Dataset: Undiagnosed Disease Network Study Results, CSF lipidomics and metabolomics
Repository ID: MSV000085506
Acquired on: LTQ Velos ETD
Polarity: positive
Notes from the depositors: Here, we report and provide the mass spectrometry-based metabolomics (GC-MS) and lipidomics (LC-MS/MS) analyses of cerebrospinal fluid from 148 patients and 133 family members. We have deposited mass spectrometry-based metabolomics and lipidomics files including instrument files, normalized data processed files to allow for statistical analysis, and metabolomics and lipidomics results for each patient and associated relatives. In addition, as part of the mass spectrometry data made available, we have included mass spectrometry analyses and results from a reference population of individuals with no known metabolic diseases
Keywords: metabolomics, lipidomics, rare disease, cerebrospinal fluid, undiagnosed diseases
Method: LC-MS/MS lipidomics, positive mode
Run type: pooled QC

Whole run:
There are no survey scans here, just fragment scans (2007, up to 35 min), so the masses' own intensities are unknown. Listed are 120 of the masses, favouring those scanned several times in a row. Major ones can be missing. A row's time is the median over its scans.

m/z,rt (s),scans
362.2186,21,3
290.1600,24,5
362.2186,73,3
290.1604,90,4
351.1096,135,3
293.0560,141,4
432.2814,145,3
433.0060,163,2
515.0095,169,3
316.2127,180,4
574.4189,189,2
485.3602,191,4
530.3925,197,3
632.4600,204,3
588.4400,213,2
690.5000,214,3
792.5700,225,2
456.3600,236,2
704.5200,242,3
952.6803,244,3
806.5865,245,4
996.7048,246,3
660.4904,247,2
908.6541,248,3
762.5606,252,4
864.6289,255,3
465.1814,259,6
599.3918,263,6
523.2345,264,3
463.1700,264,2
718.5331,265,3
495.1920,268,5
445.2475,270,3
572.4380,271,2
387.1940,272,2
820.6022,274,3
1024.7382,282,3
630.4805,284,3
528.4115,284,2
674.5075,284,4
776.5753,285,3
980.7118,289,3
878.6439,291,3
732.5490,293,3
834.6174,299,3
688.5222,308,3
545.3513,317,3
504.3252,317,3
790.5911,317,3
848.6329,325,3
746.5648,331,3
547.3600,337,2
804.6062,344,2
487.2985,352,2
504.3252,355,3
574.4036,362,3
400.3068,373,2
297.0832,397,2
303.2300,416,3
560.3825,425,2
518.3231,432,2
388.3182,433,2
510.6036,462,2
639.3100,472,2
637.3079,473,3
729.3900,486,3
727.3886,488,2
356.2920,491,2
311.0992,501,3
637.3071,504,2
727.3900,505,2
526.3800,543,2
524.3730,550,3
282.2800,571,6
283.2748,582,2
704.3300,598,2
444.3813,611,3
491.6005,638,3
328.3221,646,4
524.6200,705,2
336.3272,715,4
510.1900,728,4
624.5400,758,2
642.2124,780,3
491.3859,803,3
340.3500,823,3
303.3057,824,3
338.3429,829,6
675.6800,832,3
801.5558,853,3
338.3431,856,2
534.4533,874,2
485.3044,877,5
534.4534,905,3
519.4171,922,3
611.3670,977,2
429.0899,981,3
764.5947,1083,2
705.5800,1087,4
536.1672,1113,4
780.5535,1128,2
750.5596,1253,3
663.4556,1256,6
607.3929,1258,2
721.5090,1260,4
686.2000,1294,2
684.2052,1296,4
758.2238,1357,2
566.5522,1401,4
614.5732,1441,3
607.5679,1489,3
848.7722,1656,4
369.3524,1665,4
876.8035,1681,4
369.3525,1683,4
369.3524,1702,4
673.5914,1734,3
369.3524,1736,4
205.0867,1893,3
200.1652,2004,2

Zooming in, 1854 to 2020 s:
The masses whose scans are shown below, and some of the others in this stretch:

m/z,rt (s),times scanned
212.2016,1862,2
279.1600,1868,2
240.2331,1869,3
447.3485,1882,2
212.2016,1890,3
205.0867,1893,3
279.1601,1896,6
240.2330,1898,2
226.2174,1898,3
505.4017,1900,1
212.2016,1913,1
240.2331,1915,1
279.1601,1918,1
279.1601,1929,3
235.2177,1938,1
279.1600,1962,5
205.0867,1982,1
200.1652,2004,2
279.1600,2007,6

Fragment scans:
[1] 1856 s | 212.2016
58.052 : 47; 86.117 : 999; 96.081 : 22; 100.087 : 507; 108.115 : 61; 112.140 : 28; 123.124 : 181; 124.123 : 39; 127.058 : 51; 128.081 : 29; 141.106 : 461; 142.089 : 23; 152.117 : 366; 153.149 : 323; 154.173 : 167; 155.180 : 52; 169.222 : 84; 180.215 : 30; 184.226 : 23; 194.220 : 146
Best ion formula, uncertain: C13H26NO+. This scan alone may not settle the call.

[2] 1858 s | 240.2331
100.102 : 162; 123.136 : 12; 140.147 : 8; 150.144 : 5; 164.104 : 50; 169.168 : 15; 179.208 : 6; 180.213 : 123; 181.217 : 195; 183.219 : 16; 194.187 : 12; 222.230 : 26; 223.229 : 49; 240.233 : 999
Best ion formula, uncertain: C15H30NO+. This scan alone may not settle the call.

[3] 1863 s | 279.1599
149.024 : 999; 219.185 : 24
Ion C16H23O4+, likely [M+H]+ of C16H22O4; structure open. (p = 0.95).
Ranked candidates for C16H22O4 [M+H]+:
Dibutyl phthalate, CCCCOC(=O)c1ccccc1C(=O)OCCCC 35%
Diisobutyl phthalate, CC(C)COC(=O)c1ccccc1C(=O)OCC(C)C 7%
Octyl hydrogen phthalate, CCCCCCCCOC(=O)c1ccccc1C(=O)O 7%
none of these 51%
Fragment ions:
149.024 C8H5O3+ (C8H18O lost)

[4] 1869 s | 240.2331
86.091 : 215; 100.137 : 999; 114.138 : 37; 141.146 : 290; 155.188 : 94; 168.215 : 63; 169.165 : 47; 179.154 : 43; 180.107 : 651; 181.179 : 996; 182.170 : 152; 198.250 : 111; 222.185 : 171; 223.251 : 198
Best ion formula, uncertain: C15H30NO+. This scan alone may not settle the call.

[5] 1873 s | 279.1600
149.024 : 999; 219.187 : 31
Ion C16H23O4+, likely [M+H]+ of C16H22O4; structure open. (p = 0.90). Likely class: Benzene and substituted derivatives.
Fragment ions:
149.024 C8H5O3+ (C8H18O lost)

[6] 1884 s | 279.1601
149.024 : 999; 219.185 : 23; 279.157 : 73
Tentatively Dibutyl phthalate, CCCCOC(=O)c1ccccc1C(=O)OCCCC or a related isomer (C16H22O4, [M+H]+). (p = 0.51).
Fragment ions:
279.157 precursor
149.024 C8H5O3+ (C8H18O lost)

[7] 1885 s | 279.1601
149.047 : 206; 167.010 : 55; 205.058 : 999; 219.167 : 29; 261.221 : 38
Composition C16H23O4+; not identified further. This scan alone may not settle the call. Some main peaks are unassigned, so the spectrum may be mixed.

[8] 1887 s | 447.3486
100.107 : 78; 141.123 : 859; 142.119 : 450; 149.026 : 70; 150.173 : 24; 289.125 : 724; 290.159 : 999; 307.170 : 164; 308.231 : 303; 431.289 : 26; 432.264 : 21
Best ion formula, uncertain: C28H47O4+. This scan alone may not settle the call. Some main peaks are unassigned, so the spectrum may be mixed.

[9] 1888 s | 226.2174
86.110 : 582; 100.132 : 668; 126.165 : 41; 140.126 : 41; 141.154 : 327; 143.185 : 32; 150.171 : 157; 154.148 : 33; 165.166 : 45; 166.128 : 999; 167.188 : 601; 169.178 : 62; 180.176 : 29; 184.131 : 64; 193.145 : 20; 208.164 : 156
Best ion formula, uncertain: C14H28NO+. This scan alone may not settle the call.

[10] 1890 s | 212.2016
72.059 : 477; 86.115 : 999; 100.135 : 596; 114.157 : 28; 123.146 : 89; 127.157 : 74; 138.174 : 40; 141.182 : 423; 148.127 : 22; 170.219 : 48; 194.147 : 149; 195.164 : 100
Best ion formula, uncertain: C13H26NO+. This scan alone may not settle the call.

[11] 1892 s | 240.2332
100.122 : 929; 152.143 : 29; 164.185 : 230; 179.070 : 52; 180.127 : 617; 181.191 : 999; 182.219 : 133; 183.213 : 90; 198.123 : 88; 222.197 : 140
Best ion formula, uncertain: C15H30NO+. This scan alone may not settle the call.

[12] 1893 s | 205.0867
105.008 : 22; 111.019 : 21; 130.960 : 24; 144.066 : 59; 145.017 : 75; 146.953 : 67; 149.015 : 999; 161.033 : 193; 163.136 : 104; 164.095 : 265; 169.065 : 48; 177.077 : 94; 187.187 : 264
Best ion formula, uncertain: C12H13O3+. This scan alone may not settle the call. Some main peaks are unassigned, so the spectrum may be mixed.

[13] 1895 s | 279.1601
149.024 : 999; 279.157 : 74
Ion C16H23O4+, likely [M+H]+ of C16H22O4; structure open. (p = 0.80).
Ranked candidates for C16H22O4 [M+H]+:
Dibutyl phthalate, CCCCOC(=O)c1ccccc1C(=O)OCCCC 35%
Diisobutyl phthalate, CC(C)COC(=O)c1ccccc1C(=O)OCC(C)C 7%
Octyl hydrogen phthalate, CCCCCCCCOC(=O)c1ccccc1C(=O)O 6%
none of these 52%
Fragment ions:
279.157 precursor
149.024 C8H5O3+ (C8H18O lost)

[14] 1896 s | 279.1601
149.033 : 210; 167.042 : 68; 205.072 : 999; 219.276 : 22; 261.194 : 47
Composition C16H23O4+; not identified further. This scan alone may not settle the call. Some main peaks are unassigned, so the spectrum may be mixed.

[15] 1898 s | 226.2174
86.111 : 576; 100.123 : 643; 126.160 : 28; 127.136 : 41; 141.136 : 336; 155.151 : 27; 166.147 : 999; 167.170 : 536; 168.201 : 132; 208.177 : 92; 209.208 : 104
Best ion formula, uncertain: C14H28NO+. This scan alone may not settle the call.

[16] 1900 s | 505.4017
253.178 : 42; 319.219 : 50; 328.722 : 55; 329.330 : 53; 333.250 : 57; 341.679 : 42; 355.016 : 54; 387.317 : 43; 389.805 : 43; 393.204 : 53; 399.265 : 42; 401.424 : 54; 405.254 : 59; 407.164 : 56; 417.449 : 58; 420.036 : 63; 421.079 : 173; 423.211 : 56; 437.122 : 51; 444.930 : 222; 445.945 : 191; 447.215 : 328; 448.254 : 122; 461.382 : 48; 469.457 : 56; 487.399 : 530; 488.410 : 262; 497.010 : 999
Best ion formula, uncertain: C30H53N2O4+. This scan alone may not settle the call.

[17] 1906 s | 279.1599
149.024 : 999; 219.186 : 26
Ion C16H23O4+, likely [M+H]+ of C16H22O4; structure open. (p = 0.89). Likely class: Benzene and substituted derivatives.
Fragment ions:
149.024 C8H5O3+ (C8H18O lost)

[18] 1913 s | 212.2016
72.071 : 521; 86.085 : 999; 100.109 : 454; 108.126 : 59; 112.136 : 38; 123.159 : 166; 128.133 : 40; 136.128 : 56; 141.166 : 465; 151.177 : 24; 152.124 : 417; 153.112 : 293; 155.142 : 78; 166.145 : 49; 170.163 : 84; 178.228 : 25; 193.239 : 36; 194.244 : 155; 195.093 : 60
Best ion formula, uncertain: C13H26NO+. This scan alone may not settle the call.

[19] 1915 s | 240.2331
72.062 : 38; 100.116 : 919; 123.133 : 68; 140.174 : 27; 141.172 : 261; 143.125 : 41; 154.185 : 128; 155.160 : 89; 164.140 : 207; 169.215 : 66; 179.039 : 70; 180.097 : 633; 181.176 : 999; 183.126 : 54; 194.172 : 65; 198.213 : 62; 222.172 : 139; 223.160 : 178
Best ion formula, uncertain: C15H30NO+. This scan alone may not settle the call.

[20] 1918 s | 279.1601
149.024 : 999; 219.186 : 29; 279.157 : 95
Ion C16H23O4+, likely [M+H]+ of C16H22O4; structure open. (p = 0.78).
Ranked candidates for C16H22O4 [M+H]+:
Dibutyl phthalate, CCCCOC(=O)c1ccccc1C(=O)OCCCC 30%
Diisobutyl phthalate, CC(C)COC(=O)c1ccccc1C(=O)OCC(C)C 6%
Octyl hydrogen phthalate, CCCCCCCCOC(=O)c1ccccc1C(=O)O 6%
none of these 58%
Fragment ions:
149.024 C8H5O3+ (C8H18O lost)

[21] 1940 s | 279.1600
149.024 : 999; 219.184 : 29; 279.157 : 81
Ion C16H23O4+, likely [M+H]+ of C16H22O4; structure open. (p = 0.90). Likely class: Benzene and substituted derivatives.
Fragment ions:
149.024 C8H5O3+ (C8H18O lost)

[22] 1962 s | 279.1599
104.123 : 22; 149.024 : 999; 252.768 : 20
Ion C16H23O4+, likely [M+H]+ of C16H22O4; structure open. (p = 0.91). Likely class: Benzene and substituted derivatives.
Fragment ions:
149.024 C8H5O3+ (C8H18O lost)

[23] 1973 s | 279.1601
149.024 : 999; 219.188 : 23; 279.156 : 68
Ion C16H23O4+, likely [M+H]+ of C16H22O4; structure open. (p = 0.93). Likely class: Benzene and substituted derivatives.
Fragment ions:
149.024 C8H5O3+ (C8H18O lost)

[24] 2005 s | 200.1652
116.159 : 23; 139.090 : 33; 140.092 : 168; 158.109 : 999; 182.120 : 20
Best ion formula, uncertain: C11H22NO2+. Some main peaks are unassigned, so the spectrum may be mixed.

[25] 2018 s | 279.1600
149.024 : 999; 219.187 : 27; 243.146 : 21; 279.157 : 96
Ion C16H23O4+, likely [M+H]+ of C16H22O4; structure open. (p = 0.93).
Ranked candidates for C16H22O4 [M+H]+:
Dibutyl phthalate, CCCCOC(=O)c1ccccc1C(=O)OCCCC 35%
Diisobutyl phthalate, CC(C)COC(=O)c1ccccc1C(=O)OCC(C)C 7%
Octyl hydrogen phthalate, CCCCCCCCOC(=O)c1ccccc1C(=O)O 6%
none of these 52%
Fragment ions:
149.024 C8H5O3+ (C8H18O lost)

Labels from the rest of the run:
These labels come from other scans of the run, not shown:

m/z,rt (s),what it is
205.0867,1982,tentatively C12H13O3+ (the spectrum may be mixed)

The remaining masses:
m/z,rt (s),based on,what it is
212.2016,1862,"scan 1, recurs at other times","tentatively C13H26NO+ (perhaps background, or a peak's tail)"
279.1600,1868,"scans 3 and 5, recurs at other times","probably C16H22O4 [M+H]+ (perhaps background, or a peak's tail)"
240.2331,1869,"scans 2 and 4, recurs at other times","tentatively C15H30NO+ (perhaps background, or a peak's tail)"
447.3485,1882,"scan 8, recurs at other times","tentatively C28H47O4+ (the spectrum may be mixed) (perhaps background, or a peak's tail)"
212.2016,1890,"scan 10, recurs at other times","tentatively C13H26NO+ (perhaps background, or a peak's tail)"
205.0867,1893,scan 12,tentatively C12H13O3+ (the spectrum may be mixed)
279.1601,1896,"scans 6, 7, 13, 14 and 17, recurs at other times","tentatively Dibutyl phthalate or an isomer, C16H22O4 [M+H]+, usually a lab contaminant (perhaps background, or a peak's tail)"
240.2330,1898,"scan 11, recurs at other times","tentatively C15H30NO+ (perhaps background, or a peak's tail)"
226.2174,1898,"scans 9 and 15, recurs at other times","tentatively C14H28NO+ (perhaps background, or a peak's tail)"
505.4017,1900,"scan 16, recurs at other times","tentatively C30H53N2O4+ (perhaps background, or a peak's tail)"
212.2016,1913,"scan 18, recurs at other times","tentatively C13H26NO+ (perhaps background, or a peak's tail)"
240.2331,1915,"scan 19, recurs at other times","tentatively C15H30NO+ (perhaps background, or a peak's tail)"
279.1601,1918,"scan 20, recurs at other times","probably C16H22O4 [M+H]+ (perhaps background, or a peak's tail)"
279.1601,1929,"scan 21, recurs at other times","probably C16H22O4 [M+H]+ (perhaps background, or a peak's tail)"
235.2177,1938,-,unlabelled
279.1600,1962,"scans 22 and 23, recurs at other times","probably C16H22O4 [M+H]+ (perhaps background, or a peak's tail)"
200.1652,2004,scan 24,tentatively C11H22NO2+ (the spectrum may be mixed)
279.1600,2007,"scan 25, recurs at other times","probably C16H22O4 [M+H]+ (perhaps background, or a peak's tail)"